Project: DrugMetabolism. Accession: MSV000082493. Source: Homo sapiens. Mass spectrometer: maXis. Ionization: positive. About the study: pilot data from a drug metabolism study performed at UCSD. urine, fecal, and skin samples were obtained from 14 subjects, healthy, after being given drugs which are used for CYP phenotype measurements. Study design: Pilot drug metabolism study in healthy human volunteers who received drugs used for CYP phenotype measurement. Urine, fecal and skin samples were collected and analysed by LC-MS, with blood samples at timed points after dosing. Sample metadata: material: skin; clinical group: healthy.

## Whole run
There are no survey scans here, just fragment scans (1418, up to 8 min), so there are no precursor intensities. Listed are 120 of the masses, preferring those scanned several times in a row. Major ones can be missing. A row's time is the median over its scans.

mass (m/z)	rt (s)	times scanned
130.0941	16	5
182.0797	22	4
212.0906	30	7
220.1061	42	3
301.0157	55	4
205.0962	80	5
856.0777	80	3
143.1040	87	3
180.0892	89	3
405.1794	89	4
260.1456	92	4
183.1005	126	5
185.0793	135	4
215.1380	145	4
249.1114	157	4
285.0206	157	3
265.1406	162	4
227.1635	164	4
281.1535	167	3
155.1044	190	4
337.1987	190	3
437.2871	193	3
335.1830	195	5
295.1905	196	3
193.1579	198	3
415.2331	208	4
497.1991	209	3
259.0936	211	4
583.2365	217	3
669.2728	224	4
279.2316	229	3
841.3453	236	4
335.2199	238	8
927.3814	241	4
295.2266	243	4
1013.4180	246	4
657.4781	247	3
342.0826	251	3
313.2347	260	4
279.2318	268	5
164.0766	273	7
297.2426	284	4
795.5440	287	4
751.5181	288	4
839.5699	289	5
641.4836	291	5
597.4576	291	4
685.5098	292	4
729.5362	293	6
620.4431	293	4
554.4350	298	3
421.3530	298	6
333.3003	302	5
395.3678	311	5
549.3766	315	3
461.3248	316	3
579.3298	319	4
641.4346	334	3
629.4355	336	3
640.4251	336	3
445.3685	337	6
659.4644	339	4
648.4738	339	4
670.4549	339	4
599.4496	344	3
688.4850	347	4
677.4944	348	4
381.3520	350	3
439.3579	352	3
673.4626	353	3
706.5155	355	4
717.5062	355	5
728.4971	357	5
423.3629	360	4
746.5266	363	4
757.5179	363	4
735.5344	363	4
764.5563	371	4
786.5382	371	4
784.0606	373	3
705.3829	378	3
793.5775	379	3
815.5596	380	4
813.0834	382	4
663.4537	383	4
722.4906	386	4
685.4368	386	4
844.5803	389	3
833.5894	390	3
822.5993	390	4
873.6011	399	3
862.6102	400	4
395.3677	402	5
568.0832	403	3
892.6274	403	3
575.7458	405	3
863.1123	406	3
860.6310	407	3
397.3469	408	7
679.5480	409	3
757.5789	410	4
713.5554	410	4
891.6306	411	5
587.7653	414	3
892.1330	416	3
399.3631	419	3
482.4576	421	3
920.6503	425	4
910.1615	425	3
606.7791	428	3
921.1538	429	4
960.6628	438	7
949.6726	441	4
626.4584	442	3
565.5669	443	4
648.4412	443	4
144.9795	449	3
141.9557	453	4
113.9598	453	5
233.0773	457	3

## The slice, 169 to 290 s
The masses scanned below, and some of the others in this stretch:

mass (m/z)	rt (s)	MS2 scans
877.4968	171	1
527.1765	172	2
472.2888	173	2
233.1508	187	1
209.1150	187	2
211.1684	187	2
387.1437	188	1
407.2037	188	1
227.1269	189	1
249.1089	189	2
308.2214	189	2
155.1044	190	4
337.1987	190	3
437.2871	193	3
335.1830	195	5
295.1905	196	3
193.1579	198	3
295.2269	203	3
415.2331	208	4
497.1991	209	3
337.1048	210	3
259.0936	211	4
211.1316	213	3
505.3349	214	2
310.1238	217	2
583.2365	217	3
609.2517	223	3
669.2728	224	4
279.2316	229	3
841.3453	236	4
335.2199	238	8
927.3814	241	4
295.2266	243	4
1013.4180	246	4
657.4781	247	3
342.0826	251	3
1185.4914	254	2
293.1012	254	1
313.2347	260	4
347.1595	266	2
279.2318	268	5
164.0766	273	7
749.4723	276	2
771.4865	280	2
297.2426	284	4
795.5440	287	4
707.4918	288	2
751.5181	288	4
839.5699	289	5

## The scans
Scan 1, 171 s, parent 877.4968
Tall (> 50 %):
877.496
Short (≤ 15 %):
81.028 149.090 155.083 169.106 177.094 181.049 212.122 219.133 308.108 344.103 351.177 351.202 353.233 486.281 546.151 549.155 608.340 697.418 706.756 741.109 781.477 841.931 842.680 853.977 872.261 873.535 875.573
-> Small ions: 149.090 C5H13N2O3+.

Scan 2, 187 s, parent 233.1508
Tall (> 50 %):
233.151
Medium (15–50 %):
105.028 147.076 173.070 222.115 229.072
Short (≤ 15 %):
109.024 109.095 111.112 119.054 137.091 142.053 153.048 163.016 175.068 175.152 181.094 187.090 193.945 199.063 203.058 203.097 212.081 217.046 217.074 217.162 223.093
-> Composition C13H22NaO2+; not identified further. This ion alone may not settle the call.

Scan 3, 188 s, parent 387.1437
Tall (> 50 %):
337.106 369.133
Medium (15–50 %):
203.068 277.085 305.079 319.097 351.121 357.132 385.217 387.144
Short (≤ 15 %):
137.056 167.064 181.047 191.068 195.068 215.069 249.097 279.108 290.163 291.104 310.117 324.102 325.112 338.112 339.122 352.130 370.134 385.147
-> C21H23O7+; most likely C21H22O7 as [M+H]+. No structure assigned. (p = 0.81).
Peaks: m/z 387.144 C21H23O7+ precursor; m/z 369.133 C21H21O6+; m/z 357.132 C20H21O6+; m/z 351.121 C21H19O5+; m/z 339.122 C20H19O5+; m/z 337.106 C20H17O5+; m/z 319.097 C20H15O4+; m/z 305.079 C19H13O4+; m/z 277.085 C18H13O3+; m/z 249.097 C10H17O7+; m/z 215.069 C13H11O3+; m/z 203.068 C12H11O3+; m/z 191.068 C11H11O3+; m/z 181.047 C9H9O4+
Candidates for C21H22O7 [M+H]+, with the chance of each: COc1cc(C2Oc3c(OC)cc(C=CC=O)cc3C2CO)cc(OC)c1O 35%; something else 65%

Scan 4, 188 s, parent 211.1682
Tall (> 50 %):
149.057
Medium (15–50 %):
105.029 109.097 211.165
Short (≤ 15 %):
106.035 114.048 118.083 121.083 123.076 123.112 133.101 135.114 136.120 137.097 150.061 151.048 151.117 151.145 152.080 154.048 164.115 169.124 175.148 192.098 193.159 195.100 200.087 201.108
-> Composition C13H23O2+; not identified further. A better scan would help confirm this. Much of the strong signal is not assigned to this ion.

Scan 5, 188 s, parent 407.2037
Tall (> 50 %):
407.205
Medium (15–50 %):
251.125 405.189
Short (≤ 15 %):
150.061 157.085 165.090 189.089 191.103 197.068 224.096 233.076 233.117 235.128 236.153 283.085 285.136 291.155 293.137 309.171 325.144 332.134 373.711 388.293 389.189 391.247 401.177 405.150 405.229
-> Tentative composition C22H31O7+. A better scan would help confirm this.

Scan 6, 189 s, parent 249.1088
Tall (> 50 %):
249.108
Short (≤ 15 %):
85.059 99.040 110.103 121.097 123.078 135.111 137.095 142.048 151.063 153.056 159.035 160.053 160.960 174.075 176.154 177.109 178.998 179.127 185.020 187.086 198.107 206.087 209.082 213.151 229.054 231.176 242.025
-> Composition C12H18NaO4+; not identified further. This ion alone may not settle the call.

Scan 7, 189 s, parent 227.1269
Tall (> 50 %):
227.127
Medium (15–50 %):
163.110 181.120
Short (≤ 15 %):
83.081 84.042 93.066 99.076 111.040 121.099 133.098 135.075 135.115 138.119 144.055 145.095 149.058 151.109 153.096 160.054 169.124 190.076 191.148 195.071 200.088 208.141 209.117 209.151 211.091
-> Composition C12H19O4+; not identified further. Possibly formed in the source.

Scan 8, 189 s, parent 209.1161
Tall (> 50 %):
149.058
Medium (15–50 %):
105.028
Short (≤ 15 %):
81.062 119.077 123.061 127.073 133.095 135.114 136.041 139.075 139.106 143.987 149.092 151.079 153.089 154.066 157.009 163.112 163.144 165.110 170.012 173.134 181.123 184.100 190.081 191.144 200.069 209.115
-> Tentative composition C12H17O3+. (p = 0.60).
Peaks: m/z 209.115 C12H17O3+ precursor; m/z 181.123 C11H17O2+; m/z 163.112 C11H15O+; m/z 153.089 C9H13O2+; m/z 149.058 C9H9O2+; m/z 139.075 C8H11O2+
Candidates for C12H16O3 [M+H]+, with the chance of each: 2-propan-2-yloxyethyl benzoate, CC(C)OCCOC(=O)c1ccccc1 11%; 3-(4-propan-2-yloxyphenyl)propanoic acid, CC(C)Oc1ccc(CCC(=O)O)cc1 7%; something else 82%

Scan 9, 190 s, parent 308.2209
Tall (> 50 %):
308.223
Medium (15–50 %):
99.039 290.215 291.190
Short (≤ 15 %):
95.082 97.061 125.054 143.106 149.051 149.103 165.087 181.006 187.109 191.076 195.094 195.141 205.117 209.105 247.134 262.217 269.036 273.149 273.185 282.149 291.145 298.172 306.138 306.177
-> Tentative composition C18H30NO3+.

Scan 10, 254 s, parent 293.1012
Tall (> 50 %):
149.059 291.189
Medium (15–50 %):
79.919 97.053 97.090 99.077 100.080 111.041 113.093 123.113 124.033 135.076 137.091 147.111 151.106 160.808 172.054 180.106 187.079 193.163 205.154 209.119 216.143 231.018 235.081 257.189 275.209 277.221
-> Small ions: 151.106 C5H15N2O3+, 147.111 C6H15N2O2+.

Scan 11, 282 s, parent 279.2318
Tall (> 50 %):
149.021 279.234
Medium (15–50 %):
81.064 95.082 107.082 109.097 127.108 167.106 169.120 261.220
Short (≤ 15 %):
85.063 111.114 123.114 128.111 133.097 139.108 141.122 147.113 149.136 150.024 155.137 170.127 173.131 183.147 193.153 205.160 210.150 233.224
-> Tentative composition C18H31O2+. Much of the strong signal is not assigned to this ion.

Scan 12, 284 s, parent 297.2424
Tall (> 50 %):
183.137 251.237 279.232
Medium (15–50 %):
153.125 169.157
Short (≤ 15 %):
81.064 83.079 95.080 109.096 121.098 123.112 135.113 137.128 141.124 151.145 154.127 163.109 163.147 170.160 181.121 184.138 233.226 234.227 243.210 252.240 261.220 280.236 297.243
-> C18H33O3+; most likely C18H32O3 as [M+H]+. No structure assigned. (p = 0.85).
Peaks: m/z 297.243 C18H33O3+ precursor; m/z 279.232 C18H31O2+; m/z 261.220 C18H29O+; m/z 251.237 C17H31O+; m/z 233.226 C17H29+; m/z 183.137 C11H19O2+; m/z 169.157 C11H21O+; m/z 153.125 C10H17O+

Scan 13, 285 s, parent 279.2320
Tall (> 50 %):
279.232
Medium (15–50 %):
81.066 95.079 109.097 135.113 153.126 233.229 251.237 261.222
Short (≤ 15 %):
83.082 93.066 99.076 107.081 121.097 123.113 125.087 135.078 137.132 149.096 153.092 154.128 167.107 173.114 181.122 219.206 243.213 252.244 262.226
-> Composition C18H31O2+; not identified further. A better scan would help confirm this.

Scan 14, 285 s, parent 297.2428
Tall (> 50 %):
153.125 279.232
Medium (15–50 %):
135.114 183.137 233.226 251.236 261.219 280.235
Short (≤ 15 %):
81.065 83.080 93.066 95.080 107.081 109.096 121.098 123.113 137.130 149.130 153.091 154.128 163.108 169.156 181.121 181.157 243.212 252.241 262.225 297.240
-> C18H33O3+; most likely C18H32O3 as [M+H]+. No structure assigned. (p = 0.85).
Peaks: m/z 297.240 C18H33O3+ precursor; m/z 279.232 C18H31O2+; m/z 261.219 C18H29O+; m/z 251.236 C17H31O+; m/z 243.212 C18H27+; m/z 233.226 C17H29+; m/z 183.137 C11H19O2+; m/z 181.157 C12H21O+; m/z 181.121 C11H17O2+; m/z 169.156 C11H21O+; m/z 153.091 C9H13O2+; m/z 149.130 C11H17+

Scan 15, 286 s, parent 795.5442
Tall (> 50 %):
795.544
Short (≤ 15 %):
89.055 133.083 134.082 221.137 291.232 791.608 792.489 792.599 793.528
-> Tentative composition C39H80NaO14+. This ion alone may not settle the call.

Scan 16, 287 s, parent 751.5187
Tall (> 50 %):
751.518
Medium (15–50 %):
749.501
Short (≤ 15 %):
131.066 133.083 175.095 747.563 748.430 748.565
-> Composition C37H76NaO13+; not identified further. This ion alone may not settle the call.

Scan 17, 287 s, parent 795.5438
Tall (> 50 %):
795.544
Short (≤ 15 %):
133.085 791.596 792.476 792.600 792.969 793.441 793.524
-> Tentative composition C39H80NaO14+. This ion alone may not settle the call.

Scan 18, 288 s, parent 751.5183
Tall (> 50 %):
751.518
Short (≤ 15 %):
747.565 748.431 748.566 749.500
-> Composition C37H76NaO13+; not identified further. This ion alone may not settle the call.

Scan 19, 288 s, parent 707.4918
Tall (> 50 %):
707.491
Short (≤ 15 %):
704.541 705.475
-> Composition C35H72NaO12+; not identified further. This ion alone may not settle the call.

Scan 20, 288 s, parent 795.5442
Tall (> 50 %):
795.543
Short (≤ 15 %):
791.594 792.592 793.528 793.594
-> Tentative composition C39H80NaO14+. This ion alone may not settle the call.

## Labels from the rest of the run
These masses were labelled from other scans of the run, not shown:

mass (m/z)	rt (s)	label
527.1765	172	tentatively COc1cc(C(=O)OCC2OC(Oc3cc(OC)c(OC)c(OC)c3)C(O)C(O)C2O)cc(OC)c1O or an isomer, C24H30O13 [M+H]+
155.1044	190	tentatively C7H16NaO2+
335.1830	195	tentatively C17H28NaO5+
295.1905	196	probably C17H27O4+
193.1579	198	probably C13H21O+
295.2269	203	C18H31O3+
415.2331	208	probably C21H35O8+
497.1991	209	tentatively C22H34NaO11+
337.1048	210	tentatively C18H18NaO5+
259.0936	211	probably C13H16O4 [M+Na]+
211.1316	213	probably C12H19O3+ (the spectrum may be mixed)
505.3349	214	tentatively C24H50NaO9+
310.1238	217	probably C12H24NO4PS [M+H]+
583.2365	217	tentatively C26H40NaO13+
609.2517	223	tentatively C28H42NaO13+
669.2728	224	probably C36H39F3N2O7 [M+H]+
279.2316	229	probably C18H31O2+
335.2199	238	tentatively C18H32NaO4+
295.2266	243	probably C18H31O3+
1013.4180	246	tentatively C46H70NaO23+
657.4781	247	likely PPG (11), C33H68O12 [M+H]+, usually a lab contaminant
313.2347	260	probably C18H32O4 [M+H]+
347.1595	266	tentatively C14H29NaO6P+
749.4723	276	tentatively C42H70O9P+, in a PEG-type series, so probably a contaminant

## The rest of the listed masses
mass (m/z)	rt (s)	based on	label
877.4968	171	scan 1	no label
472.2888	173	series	likely a PEG-type polymer or detergent, one of a series with steps of C2H4O
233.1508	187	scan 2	probably C13H22NaO2+
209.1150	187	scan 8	tentatively C12H17O3+
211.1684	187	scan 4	probably C13H23O2+ (the spectrum may be mixed)
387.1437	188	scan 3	probably C21H22O7 [M+H]+
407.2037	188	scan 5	tentatively C22H31O7+
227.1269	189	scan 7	probably C12H19O4+
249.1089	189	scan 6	probably C12H18NaO4+
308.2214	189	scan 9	tentatively C18H30NO3+
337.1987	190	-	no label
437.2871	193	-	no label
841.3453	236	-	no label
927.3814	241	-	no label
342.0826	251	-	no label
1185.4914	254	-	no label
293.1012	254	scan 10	no label
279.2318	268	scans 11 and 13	tentatively C18H31O2+ (the spectrum may be mixed)
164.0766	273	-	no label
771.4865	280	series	likely a PEG-type polymer or detergent, one of a series with steps of C2H4O
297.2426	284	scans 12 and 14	probably C18H32O3 [M+H]+
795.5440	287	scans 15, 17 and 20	tentatively C39H80NaO14+
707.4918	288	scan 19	probably C35H72NaO12+
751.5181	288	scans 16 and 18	probably C37H76NaO13+
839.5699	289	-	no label